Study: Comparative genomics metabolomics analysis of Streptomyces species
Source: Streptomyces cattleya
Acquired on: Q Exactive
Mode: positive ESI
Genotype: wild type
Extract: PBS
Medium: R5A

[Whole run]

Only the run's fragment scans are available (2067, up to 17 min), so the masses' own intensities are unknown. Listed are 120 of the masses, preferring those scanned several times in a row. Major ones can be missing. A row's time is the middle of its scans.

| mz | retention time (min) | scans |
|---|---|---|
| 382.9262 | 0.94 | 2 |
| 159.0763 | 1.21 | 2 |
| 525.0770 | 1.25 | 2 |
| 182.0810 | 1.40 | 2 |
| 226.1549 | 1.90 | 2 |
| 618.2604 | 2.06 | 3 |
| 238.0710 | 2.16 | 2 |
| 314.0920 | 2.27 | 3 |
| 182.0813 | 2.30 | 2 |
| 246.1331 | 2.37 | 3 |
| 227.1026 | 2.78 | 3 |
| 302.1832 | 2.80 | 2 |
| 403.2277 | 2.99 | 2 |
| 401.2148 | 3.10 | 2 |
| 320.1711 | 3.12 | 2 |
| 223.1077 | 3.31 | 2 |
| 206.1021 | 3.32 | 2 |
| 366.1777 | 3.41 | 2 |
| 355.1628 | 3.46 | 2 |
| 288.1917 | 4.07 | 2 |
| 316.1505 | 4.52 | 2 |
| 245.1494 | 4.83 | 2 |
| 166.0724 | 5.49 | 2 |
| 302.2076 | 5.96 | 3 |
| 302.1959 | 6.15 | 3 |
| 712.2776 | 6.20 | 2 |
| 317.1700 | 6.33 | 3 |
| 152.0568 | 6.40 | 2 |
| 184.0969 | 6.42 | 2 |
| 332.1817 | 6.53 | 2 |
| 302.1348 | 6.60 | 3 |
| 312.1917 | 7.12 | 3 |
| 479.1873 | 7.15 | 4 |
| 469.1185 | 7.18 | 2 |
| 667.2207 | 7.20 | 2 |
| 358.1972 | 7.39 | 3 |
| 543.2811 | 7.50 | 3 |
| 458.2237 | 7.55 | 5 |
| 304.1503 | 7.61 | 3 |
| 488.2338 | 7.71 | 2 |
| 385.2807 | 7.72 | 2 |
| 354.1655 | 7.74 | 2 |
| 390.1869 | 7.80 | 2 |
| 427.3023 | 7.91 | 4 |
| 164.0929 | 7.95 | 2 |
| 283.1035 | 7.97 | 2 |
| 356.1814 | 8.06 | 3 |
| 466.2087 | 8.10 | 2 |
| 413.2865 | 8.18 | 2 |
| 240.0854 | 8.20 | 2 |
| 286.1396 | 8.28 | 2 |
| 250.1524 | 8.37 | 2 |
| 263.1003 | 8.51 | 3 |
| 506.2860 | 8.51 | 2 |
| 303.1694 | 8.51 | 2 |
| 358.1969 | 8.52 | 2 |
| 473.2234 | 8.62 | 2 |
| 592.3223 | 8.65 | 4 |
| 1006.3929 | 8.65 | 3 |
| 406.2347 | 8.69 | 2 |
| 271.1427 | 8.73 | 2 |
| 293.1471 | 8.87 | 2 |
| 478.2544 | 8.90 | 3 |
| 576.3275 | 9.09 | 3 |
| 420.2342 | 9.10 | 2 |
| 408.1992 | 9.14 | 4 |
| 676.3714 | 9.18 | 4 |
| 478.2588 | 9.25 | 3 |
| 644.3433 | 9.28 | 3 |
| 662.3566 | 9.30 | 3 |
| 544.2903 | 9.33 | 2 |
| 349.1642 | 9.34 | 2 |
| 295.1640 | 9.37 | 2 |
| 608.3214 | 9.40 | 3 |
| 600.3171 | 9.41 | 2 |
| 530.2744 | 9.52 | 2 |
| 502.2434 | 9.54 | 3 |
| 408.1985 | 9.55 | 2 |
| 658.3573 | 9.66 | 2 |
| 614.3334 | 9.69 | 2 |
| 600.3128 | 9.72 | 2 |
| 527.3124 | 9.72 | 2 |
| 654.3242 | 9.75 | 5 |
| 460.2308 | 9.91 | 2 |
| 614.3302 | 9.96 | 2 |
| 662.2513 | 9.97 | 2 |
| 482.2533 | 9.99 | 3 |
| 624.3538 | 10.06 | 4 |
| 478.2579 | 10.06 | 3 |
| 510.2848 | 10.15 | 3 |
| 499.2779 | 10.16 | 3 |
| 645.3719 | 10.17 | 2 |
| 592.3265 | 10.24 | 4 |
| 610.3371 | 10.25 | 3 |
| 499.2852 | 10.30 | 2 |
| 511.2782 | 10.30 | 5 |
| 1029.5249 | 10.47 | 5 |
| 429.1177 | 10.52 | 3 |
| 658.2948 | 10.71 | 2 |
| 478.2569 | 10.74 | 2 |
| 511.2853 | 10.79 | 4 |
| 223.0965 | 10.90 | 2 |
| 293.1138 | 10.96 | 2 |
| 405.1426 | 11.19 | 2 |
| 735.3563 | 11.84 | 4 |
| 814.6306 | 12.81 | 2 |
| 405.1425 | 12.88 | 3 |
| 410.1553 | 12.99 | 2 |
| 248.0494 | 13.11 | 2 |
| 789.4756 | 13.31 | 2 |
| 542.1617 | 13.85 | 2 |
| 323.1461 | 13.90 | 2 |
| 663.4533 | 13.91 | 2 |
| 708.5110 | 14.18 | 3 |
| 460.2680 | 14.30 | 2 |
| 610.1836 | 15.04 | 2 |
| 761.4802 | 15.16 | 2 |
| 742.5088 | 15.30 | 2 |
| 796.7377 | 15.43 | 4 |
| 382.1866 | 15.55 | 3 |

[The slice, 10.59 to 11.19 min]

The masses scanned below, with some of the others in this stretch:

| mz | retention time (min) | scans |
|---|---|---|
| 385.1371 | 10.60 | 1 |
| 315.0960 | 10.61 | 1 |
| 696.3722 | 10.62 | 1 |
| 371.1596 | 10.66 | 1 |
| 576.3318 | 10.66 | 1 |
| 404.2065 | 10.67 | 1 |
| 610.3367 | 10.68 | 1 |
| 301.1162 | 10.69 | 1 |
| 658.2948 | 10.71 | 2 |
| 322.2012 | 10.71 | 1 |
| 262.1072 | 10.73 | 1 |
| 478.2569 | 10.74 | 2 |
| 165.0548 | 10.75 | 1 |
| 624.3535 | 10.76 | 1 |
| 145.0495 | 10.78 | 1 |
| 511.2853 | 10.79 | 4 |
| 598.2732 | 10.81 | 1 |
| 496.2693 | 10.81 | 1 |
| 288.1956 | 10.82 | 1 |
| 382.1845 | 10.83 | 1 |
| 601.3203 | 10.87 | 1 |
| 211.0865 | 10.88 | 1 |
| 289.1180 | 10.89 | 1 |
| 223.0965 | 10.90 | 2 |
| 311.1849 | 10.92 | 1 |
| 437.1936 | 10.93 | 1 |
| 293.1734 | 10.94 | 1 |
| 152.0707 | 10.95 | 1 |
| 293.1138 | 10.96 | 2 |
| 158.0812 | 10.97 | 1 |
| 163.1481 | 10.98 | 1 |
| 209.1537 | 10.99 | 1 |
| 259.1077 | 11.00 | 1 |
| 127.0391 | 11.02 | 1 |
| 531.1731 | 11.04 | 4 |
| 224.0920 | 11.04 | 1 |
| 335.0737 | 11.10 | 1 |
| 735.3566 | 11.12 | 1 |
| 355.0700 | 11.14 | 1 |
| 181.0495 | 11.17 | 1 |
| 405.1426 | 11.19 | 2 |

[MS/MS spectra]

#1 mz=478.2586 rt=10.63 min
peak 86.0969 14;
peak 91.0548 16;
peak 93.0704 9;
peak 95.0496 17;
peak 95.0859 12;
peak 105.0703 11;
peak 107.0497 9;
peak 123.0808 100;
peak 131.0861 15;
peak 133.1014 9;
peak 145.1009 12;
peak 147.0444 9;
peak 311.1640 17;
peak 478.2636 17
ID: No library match. Tentative formulas, best first: C29H36NO5+, score 0.85. Top candidate: [M+H]+ of C29H35NO5. If C29H36NO5+: assigned product ions: 311.1640 C20H23O3+, 147.0444 C9H7O2+, 145.1009 C11H13+, 133.1014 C10H13+, 131.0861 C10H11+, 123.0808 C8H11O+, 107.0497 C7H7O+, 105.0703 C8H9+, 95.0859 C7H11+, 95.0496 C6H7O+, 93.0704 C7H9+, 91.0548 C7H7+, 86.0969 C5H12N+.

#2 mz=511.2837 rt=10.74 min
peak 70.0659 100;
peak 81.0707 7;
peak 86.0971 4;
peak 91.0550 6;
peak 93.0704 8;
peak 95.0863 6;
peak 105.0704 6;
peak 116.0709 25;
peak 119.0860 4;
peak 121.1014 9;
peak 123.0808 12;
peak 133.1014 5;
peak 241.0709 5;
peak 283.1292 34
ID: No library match. Formula: undetermined. Low-mass fragments fit 123.0808 C8H11O+, 121.1014 C9H13+, 116.0709 C5H10NO2+, 105.0704 C8H9+, 93.0704 C7H9+.

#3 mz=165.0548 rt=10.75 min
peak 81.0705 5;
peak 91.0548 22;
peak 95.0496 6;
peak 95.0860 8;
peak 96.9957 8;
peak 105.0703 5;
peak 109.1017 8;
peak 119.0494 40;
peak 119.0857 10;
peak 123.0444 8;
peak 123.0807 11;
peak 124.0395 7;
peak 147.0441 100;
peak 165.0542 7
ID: The ion is C9H9O3+. Estimated probability 1.00.
Annotated peaks:
m/z 81.0705 C6H9+ (loss of C3O3)
m/z 91.0548 C7H7+ (loss of C2H2O3)
m/z 95.0496 C6H7O+ (loss of C3H2O2)
m/z 119.0494 C8H7O+ (loss of CH2O2)
m/z 123.0444 C7H7O2+ (loss of C2H2O)
m/z 147.0441 C9H7O2+ (loss of H2O)
m/z 165.0542 precursor

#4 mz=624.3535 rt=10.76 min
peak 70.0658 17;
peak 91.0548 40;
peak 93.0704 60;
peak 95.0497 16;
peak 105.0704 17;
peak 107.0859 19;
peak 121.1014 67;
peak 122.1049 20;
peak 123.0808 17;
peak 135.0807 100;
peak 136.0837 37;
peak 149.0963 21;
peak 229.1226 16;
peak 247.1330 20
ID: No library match. Formula: undetermined. Low-mass fragments fit 149.0963 C10H13O+, 135.0807 C9H11O+, 123.0808 C8H11O+, 121.1014 C9H13+, 107.0859 C8H11+, 105.0704 C8H9+, 95.0497 C6H7O+, 93.0704 C7H9+, 91.0548 C7H7+, 70.0658 C4H8N+. Commonly read as 91.0548 (benzyl or tropylium), 70.0658 (proline immonium), though other structures fit.

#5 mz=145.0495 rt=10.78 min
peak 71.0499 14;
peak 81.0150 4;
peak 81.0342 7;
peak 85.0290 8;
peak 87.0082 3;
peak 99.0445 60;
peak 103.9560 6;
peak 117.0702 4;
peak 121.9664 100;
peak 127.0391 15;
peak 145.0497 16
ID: The ion is C6H9O4+.

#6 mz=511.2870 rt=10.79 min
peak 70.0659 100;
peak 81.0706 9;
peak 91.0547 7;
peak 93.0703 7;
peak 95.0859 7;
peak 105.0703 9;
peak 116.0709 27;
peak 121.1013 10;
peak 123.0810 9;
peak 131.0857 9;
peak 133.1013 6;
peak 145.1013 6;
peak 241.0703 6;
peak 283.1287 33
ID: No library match. Formula: undetermined. Low-mass fragments fit 145.1013 C11H13+, 133.1013 C10H13+, 131.0857 C10H11+, 123.0810 C8H11O+, 121.1013 C9H13+, 116.0709 C5H10NO2+, 105.0703 C8H9+, 95.0859 C7H11+, 93.0703 C7H9+, 91.0547 C7H7+, 81.0706 C6H9+.

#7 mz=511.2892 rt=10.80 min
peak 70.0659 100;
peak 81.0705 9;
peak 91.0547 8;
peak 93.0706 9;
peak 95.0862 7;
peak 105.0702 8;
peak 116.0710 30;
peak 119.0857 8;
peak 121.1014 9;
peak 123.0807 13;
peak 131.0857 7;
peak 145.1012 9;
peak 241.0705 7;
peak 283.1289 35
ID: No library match. Formula: undetermined. Low-mass fragments fit 145.1012 C11H13+, 131.0857 C10H11+, 123.0807 C8H11O+, 121.1014 C9H13+, 119.0857 C9H11+, 116.0710 C5H10NO2+, 105.0702 C8H9+, 95.0862 C7H11+, 93.0706 C7H9+, 91.0547 C7H7+, 81.0705 C6H9+.

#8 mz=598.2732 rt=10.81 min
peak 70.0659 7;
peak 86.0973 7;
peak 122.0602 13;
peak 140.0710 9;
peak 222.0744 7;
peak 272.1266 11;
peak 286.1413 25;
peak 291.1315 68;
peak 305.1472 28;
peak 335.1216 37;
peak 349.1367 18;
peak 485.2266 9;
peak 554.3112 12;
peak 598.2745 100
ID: Best ion formula, uncertain: C29H41N3NaO9+. Estimated probability 0.52.
Annotated peaks:
m/z 70.0659 C4H8N+
m/z 86.0973 C5H12N+
m/z 122.0602 C7H8NO+
m/z 140.0710 C7H10NO2+
m/z 222.0744 C9H13NNaO4+
m/z 272.1266 C14H19NNaO3+
m/z 291.1315 C13H20N2NaO4+
m/z 305.1472 C14H22N2NaO4+
m/z 335.1216 C14H20N2NaO6+
m/z 349.1367 C15H22N2NaO6+
m/z 485.2266 C24H34N2NaO7+ (loss of C5H7NO2)
m/z 598.2745 precursor

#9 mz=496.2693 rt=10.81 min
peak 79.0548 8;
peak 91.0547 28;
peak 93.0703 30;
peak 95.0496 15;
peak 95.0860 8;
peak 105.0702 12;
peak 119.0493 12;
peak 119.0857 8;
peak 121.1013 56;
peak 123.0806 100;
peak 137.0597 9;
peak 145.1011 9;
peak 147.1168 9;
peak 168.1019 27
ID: Best ion formula, uncertain: C29H38NO6+. Estimated probability 0.60.
Annotated peaks:
m/z 79.0548 C6H7+
m/z 91.0547 C7H7+
m/z 93.0703 C7H9+
m/z 95.0496 C6H7O+
m/z 95.0860 C7H11+
m/z 105.0702 C8H9+
m/z 119.0493 C8H7O+
m/z 119.0857 C9H11+
m/z 121.1013 C9H13+
m/z 123.0806 C8H11O+
m/z 137.0597 C8H9O2+
m/z 145.1011 C11H13+
m/z 147.1168 C11H15+
m/z 168.1019 C9H14NO2+

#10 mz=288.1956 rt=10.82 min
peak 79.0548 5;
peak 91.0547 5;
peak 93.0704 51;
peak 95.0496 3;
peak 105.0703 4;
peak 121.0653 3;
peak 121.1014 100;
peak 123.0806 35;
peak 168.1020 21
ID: The ion is C18H26NO2+. Estimated probability 0.97.
Annotated peaks:
m/z 79.0548 C6H7+
m/z 91.0547 C7H7+ (loss of C11H19NO2)
m/z 93.0704 C7H9+ (loss of C11H17NO2)
m/z 121.1014 C9H13+ (loss of C9H13NO2)
m/z 123.0806 C8H11O+ (loss of C10H15NO)
m/z 168.1020 C9H14NO2+ (loss of C9H12)

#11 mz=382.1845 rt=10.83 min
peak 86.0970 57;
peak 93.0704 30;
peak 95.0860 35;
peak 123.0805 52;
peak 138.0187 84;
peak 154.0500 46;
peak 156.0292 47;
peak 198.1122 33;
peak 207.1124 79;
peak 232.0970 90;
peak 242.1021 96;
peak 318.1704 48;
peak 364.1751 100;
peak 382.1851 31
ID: Ion C19H28NO7+, likely [M+H]+ of C19H27NO7; structure open. Estimated probability 0.94.
Annotated peaks:
m/z 86.0970 C5H12N+
m/z 93.0704 C7H9+
m/z 95.0860 C7H11+
m/z 123.0805 C8H11O+
m/z 138.0187 C6H4NO3+
m/z 154.0500 C7H8NO3+
m/z 156.0292 C6H6NO4+
m/z 198.1122 C10H16NO3+ (loss of C9H12O4)
m/z 232.0970 C13H14NO3+ (loss of C6H14O4)
m/z 242.1021 C11H16NO5+ (loss of C8H12O2)
m/z 318.1704 C18H24NO4+ (loss of CH2O2 + H2O)
m/z 364.1751 C19H26NO6+ (loss of H2O)
m/z 382.1851 precursor

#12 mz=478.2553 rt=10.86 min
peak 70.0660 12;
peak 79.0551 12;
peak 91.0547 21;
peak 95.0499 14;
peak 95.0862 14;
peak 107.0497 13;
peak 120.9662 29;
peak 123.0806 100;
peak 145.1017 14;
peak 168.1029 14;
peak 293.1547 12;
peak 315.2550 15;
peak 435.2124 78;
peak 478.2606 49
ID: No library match. Formula: undetermined. Low-mass fragments fit 145.1017 C11H13+, 123.0806 C8H11O+, 107.0497 C7H7O+, 95.0862 C7H11+, 95.0499 C6H7O+, 91.0547 C7H7+. Commonly read as 91.0547 (benzyl or tropylium), though other structures fit.

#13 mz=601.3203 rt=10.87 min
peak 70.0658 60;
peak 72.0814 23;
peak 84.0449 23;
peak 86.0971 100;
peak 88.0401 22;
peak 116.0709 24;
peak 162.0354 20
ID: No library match. Formula: undetermined. Low-mass fragments fit 116.0709 C5H10NO2+, 88.0401 C3H6NO2+, 86.0971 C5H12N+, 84.0449 C4H6NO+, 72.0814 C4H10N+, 70.0658 C4H8N+. Commonly read as 86.0971 (leucine or isoleucine immonium), 84.0449 (glutamate or glutamine fragment), 70.0658 (proline immonium), though other structures fit.

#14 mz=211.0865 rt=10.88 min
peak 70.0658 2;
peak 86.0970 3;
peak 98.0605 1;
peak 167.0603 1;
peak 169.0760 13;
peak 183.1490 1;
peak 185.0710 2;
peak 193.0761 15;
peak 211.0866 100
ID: C13H10N2O, seen as [M+H]+; assigned to 1-acetyl beta carboline, CC(=O)c1nccc2c1[nH]c1ccccc12. Estimated probability 0.92. Class: Harmala alkaloids.
Annotated peaks:
m/z 167.0603 C11H7N2+ (loss of C2H4O)
m/z 169.0760 C11H9N2+ (loss of C2H2O)
m/z 185.0710 C11H9N2O+ (loss of C2H2)
m/z 193.0761 C13H9N2+ (loss of H2O)
m/z 211.0866 precursor
Candidates for C13H10N2O [M+H]+, with the chance of each:
1-acetyl beta carboline, CC(=O)c1nccc2c1[nH]c1ccccc12 (92%)
not listed (8%)

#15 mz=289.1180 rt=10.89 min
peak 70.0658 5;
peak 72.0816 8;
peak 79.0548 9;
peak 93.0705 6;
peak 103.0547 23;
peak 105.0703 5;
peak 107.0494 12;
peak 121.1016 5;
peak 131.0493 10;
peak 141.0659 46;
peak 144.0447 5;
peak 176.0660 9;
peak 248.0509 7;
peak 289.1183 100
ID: Formula only (level 4): C15H16N2O4, [M+H]+.
Annotated peaks:
m/z 70.0658 C4H8N+
m/z 72.0816 C4H10N+
m/z 79.0548 C6H7+
m/z 93.0705 C7H9+ (loss of C8H8N2O4)
m/z 103.0547 C8H7+ (loss of C7H10N2O4)
m/z 105.0703 C8H9+ (loss of C7H8N2O4)
m/z 107.0494 C7H7O+ (loss of C8H10N2O3)
m/z 121.1016 C9H13+ (loss of C6H4N2O4)
m/z 131.0493 C9H7O+ (loss of C6H10N2O3)
m/z 141.0659 C6H9N2O2+ (loss of C9H8O2)
m/z 144.0447 C9H6NO+ (loss of C6H11NO3)
m/z 289.1183 precursor

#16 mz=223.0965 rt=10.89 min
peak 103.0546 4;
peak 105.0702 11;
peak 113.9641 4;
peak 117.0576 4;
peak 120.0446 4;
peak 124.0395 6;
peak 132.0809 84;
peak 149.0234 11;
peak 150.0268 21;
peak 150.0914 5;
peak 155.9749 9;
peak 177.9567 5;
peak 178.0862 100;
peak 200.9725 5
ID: The ion is C12H15O4+. A better scan would help confirm this. Some main peaks are unassigned, so the spectrum may be mixed.

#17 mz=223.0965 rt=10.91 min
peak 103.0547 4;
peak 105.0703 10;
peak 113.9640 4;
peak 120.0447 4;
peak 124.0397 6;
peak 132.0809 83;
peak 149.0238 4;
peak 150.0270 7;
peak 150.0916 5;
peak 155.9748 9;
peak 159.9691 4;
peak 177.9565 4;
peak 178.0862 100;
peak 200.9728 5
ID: The ion is C12H15O4+. A better scan would help confirm this. Some main peaks are unassigned, so the spectrum may be mixed.

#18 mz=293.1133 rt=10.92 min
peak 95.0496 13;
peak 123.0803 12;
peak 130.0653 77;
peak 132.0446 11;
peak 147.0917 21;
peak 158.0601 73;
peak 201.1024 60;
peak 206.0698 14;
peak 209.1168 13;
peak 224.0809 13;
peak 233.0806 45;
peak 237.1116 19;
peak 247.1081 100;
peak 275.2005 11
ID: Ion C14H17N2O5+; neutral C14H16N2O5, RDBE 8; structure open.
Annotated peaks:
m/z 95.0496 C6H7O+ (loss of C8H10N2O4)
m/z 123.0803 C8H11O+ (loss of C6H6N2O4)
m/z 130.0653 C9H8N+ (loss of C5H9NO5)
m/z 132.0446 C8H6NO+ (loss of C6H11NO4)
m/z 147.0917 C9H11N2+ (loss of C5H6O5)
m/z 158.0601 C10H8NO+ (loss of C4H9NO4)
m/z 201.1024 C12H13N2O+ (loss of C2H4O4)
m/z 206.0698 C10H10N2O3+•
m/z 209.1168 C12H17O3+ (loss of C2N2O2)
m/z 233.0806 C13H13O4+ (loss of CH4N2O)
m/z 247.1081 C13H15N2O3+ (loss of CH2O2)

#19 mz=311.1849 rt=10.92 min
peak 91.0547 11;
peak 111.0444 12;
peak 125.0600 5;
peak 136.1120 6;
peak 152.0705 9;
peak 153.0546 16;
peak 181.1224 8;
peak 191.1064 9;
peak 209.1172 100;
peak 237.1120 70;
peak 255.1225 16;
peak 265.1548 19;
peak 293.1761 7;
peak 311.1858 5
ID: The ion is C17H27O5+. Estimated probability 0.99.
Annotated peaks:
m/z 91.0547 C7H7+
m/z 111.0444 C6H7O2+
m/z 125.0600 C7H9O2+ (loss of C10H18O3)
m/z 153.0546 C8H9O3+ (loss of C9H18O2)
m/z 181.1224 C11H17O2+ (loss of C6H10O3)
m/z 191.1064 C12H15O2+ (loss of C5H12O3)
m/z 209.1172 C12H17O3+ (loss of C5H10O2)
m/z 237.1120 C13H17O4+ (loss of C4H10O)
m/z 255.1225 C13H19O5+ (loss of C4H8)
m/z 293.1761 C17H25O4+ (loss of H2O)
m/z 311.1858 precursor

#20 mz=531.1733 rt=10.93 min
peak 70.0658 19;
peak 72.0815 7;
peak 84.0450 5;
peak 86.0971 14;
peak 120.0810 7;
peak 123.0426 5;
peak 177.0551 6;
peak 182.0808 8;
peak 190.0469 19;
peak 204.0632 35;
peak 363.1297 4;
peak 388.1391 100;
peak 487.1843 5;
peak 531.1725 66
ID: Formula only (level 4): C22H23FN8O7, [M+H]+.
Annotated peaks:
m/z 70.0658 C4H8N+
m/z 72.0815 C4H10N+
m/z 84.0450 C4H6NO+
m/z 86.0971 C5H12N+
m/z 120.0810 C8H10N+
m/z 177.0551 C10H9O3+
m/z 363.1297 C16H19N4O6+ (loss of C6H5FN4O)
m/z 487.1843 C21H24FN8O5+ (loss of CO2)
m/z 531.1725 precursor

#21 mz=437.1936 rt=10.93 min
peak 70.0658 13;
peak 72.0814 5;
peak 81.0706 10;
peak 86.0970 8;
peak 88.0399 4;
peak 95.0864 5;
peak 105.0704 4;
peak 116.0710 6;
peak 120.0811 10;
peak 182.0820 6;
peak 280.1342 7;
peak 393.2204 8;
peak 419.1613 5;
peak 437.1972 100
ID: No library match. Formula: undetermined. Low-mass fragments fit 120.0811 C8H10N+, 116.0710 C5H10NO2+, 105.0704 C8H9+, 88.0399 C3H6NO2+, 86.0970 C5H12N+, 81.0706 C6H9+, 72.0814 C4H10N+, 70.0658 C4H8N+. Commonly read as 120.0811 (phenylalanine immonium), 86.0970 (leucine or isoleucine immonium), 70.0658 (proline immonium), though other structures fit.

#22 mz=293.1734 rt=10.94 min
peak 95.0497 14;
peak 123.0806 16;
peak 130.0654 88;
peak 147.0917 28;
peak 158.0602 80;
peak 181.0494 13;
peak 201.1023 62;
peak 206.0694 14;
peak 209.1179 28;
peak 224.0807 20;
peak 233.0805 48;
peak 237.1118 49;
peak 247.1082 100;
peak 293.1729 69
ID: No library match. Formula: undetermined. Mass differences fit C4H8 to 237.1118. Low-mass fragments fit 147.0917 C9H11N2+, 130.0654 C9H8N+, 123.0806 C8H11O+, 95.0497 C6H7O+. Commonly read as 130.0654 (indole methylene), though other structures fit.

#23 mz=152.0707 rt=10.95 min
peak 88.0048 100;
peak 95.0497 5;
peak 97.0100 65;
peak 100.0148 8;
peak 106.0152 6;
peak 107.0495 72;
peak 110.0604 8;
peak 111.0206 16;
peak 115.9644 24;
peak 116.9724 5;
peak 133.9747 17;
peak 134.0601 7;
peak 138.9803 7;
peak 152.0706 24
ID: Best ion formula, uncertain: C8H10NO2+. Some main peaks are unassigned, so the spectrum may be mixed.

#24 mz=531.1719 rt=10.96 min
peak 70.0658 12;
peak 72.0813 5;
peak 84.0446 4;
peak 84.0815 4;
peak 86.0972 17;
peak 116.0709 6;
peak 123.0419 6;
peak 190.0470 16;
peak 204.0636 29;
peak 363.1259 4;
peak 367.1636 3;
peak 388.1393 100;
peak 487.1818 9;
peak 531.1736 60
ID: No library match. Formula: undetermined. Low-mass fragments fit 116.0709 C5H10NO2+, 70.0658 C4H8N+.

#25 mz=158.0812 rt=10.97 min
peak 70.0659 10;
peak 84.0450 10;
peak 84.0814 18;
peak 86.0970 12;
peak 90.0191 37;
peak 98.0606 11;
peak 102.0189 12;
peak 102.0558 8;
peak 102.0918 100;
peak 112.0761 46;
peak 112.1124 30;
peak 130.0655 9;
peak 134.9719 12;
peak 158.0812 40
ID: Ion C7H12NO3+, likely [M+H]+ of C7H11NO3; structure open. Estimated probability 0.76.
Annotated peaks:
m/z 70.0659 C4H8N+ (loss of C3H4O3)
m/z 84.0450 C4H6NO+ (loss of C3H6O2)
m/z 84.0814 C5H10N+ (loss of C2H2O3)
m/z 86.0970 C5H12N+ (loss of C2O3)
m/z 90.0191 C2H4NO3+ (loss of C5H8)
m/z 98.0606 C5H8NO+ (loss of C2H4O2)
m/z 102.0189 C3H4NO3+ (loss of C4H8)
m/z 102.0558 C4H8NO2+ (loss of C3H4O)
m/z 102.0918 C5H12NO+ (loss of C2O2)
m/z 112.0761 C6H10NO+ (loss of CH2O2)
m/z 158.0812 precursor

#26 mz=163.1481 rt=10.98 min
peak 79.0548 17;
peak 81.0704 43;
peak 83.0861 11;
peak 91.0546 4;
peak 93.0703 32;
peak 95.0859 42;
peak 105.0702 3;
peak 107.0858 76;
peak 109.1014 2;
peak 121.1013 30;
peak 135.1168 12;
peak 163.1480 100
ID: The ion is C12H19+. Estimated probability 1.00.
Annotated peaks:
m/z 79.0548 C6H7+ (loss of C6H12)
m/z 81.0704 C6H9+ (loss of C6H10)
m/z 83.0861 C6H11+ (loss of C6H8)
m/z 91.0546 C7H7+ (loss of C5H12)
m/z 93.0703 C7H9+ (loss of C5H10)
m/z 95.0859 C7H11+ (loss of C5H8)
m/z 107.0858 C8H11+ (loss of C4H8)
m/z 121.1013 C9H13+ (loss of C3H6)
m/z 135.1168 C10H15+ (loss of C2H4)
m/z 163.1480 precursor

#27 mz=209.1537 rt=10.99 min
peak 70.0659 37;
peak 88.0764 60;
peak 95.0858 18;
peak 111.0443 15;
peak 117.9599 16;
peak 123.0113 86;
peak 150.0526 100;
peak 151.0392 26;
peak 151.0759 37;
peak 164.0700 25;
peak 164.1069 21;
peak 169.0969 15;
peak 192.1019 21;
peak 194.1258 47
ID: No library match. Formula: undetermined. Low-mass fragments fit 164.1069 C10H14NO+, 151.0759 C9H11O2+, 111.0443 C6H7O2+, 95.0858 C7H11+.

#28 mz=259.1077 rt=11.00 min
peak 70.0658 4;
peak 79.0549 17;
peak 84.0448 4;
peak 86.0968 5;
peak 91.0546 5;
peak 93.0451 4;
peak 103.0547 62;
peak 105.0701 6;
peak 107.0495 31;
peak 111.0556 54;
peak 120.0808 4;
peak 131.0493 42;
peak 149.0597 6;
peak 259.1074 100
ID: Ion C14H15N2O3+, likely [M+H]+ of C14H14N2O3; structure open. Estimated probability 0.84.
Annotated peaks:
m/z 70.0658 C4H8N+ (loss of C10H7NO3)
m/z 79.0549 C6H7+ (loss of C8H8N2O3)
m/z 84.0448 C4H6NO+ (loss of C10H9NO2)
m/z 91.0546 C7H7+ (loss of C7H8N2O3)
m/z 93.0451 C5H5N2+ (loss of C9H10O3)
m/z 103.0547 C8H7+ (loss of C6H8N2O3)
m/z 105.0701 C8H9+ (loss of C6H6N2O3)
m/z 107.0495 C7H7O+ (loss of C7H8N2O2)
m/z 111.0556 C5H7N2O+ (loss of C9H8O2)
m/z 120.0808 C8H10N+ (loss of C6H5NO3)
m/z 131.0493 C9H7O+ (loss of C5H8N2O2)
m/z 149.0597 C9H9O2+ (loss of C5H6N2O)
m/z 259.1074 precursor

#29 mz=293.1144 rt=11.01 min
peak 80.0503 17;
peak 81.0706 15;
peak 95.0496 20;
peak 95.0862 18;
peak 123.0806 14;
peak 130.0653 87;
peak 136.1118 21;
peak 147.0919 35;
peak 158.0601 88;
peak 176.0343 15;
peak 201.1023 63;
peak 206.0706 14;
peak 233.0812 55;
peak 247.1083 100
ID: Best ion formula, uncertain: C14H17N2O5+. Possibly formed in the source. Estimated probability 0.77.
Annotated peaks:
m/z 80.0503 C5H6N+
m/z 81.0706 C6H9+
m/z 95.0496 C6H7O+ (loss of C8H10N2O4)
m/z 95.0862 C7H11+ (loss of C7H6N2O5)
m/z 123.0806 C8H11O+ (loss of C6H6N2O4)
m/z 130.0653 C9H8N+ (loss of C5H9NO5)
m/z 136.1118 C9H14N+ (loss of C5H3NO5)
m/z 147.0919 C9H11N2+ (loss of C5H6O5)
m/z 158.0601 C10H8NO+ (loss of C4H9NO4)
m/z 176.0343 C9H6NO3+ (loss of C5H11NO2)
m/z 201.1023 C12H13N2O+ (loss of C2H4O4)
m/z 233.0812 C13H13O4+ (loss of CH4N2O)
m/z 247.1083 C13H15N2O3+ (loss of CH2O2)

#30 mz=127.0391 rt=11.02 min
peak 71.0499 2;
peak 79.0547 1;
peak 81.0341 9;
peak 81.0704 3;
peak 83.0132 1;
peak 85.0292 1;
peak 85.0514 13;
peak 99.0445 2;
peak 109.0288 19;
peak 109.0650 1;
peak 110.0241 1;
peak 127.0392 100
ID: The ion is C6H7O3+. Estimated probability 1.00. Class: Phenols.
Annotated peaks:
m/z 71.0499 C4H7O+ (loss of C2O2)
m/z 81.0341 C5H5O+ (loss of CH2O2)
m/z 99.0445 C5H7O2+ (loss of CO)
m/z 109.0288 C6H5O2+ (loss of H2O)
m/z 127.0392 precursor

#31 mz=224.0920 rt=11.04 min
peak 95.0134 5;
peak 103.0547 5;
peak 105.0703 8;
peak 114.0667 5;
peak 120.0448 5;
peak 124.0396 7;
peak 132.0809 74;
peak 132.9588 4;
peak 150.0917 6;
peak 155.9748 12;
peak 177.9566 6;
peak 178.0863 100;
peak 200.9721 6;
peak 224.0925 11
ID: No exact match. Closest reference: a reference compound, CC(C)CC(NC(Cc1ccccc1)C(=O)O)C(=O)O ([M+H]+ 280.1543), shifted by -56.0626 (-C4H8). Formula C11H13NO4, [M+H]+. The link is tentative.
Annotated peaks:
m/z 103.0547 C8H7+ (loss of C3H7NO4)
m/z 105.0703 C8H9+ (loss of C3H5NO4)
m/z 132.0809 C9H10N+ (loss of C2H4O4)
m/z 150.0917 C9H12NO+ (loss of C2H2O3)
m/z 178.0863 C10H12NO2+ (loss of CH2O2)
m/z 224.0925 precursor

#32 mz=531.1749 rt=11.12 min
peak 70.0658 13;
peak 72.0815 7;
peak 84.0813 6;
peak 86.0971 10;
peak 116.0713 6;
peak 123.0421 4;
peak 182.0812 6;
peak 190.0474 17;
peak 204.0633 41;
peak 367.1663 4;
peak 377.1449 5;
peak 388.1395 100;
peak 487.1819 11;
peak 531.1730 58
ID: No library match. Formula: undetermined. Low-mass fragments fit 116.0713 C5H10NO2+, 86.0971 C5H12N+, 84.0813 C5H10N+, 72.0815 C4H10N+, 70.0658 C4H8N+.

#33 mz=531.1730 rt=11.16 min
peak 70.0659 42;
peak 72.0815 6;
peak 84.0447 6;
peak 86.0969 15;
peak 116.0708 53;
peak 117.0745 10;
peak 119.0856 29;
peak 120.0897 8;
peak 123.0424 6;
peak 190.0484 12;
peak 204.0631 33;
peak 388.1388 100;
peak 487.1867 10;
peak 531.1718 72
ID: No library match. Formula: undetermined. Low-mass fragments fit 119.0856 C9H11+, 116.0708 C5H10NO2+, 86.0969 C5H12N+, 84.0447 C4H6NO+, 72.0815 C4H10N+.

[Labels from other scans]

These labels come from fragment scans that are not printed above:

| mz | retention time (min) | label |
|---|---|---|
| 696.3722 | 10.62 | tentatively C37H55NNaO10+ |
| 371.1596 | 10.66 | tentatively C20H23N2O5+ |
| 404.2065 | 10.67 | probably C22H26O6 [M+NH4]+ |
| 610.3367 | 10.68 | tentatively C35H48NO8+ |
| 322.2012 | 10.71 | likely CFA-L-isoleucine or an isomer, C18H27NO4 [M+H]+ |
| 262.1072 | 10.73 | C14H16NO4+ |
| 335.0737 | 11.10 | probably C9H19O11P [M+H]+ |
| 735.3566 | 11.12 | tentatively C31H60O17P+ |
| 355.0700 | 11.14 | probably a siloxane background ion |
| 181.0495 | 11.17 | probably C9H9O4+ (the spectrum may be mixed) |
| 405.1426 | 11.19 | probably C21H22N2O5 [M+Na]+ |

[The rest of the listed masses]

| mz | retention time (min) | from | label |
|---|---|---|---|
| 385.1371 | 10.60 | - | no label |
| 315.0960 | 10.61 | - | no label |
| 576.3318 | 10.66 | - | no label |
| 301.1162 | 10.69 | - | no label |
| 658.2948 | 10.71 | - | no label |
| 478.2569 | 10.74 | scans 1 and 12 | no label |
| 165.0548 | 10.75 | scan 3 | C9H9O3+ |
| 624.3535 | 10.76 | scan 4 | no label |
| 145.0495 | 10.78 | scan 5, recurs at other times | probably C6H9O4+ (perhaps background, or a peak's tail) |
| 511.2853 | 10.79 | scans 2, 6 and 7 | no label |
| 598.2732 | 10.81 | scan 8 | tentatively C29H41N3NaO9+ |
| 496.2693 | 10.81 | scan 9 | tentatively C29H38NO6+ |
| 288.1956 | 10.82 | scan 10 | C18H26NO2+ |
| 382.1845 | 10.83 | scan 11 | probably C19H27NO7 [M+H]+ |
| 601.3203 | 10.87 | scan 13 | no label |
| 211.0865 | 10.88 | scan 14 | 1-acetyl beta carboline, C13H10N2O [M+H]+ |
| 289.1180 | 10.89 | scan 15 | probably C15H16N2O4 [M+H]+ |
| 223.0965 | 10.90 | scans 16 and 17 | probably C12H15O4+ (the spectrum may be mixed) |
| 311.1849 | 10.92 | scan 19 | C17H27O5+ |
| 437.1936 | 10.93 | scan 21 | no label |
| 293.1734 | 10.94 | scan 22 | no label |
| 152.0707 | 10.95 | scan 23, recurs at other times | tentatively C8H10NO2+ (the spectrum may be mixed) (perhaps background, or a peak's tail) |
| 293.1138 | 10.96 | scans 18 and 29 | C14H17N2O5+ |
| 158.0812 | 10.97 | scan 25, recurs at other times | probably C7H11NO3 [M+H]+ (perhaps background, or a peak's tail) |
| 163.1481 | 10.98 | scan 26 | C12H19+ |
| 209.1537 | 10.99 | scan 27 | no label |
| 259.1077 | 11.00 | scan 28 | probably C14H14N2O3 [M+H]+ |
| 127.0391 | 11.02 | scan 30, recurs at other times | C6H7O3+ (perhaps background, or a peak's tail) |
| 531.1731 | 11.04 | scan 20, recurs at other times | probably C22H23FN8O7 [M+H]+ (perhaps background, or a peak's tail) |
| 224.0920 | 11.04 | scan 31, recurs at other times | probably C11H13NO4 [M+H]+ (perhaps background, or a peak's tail) |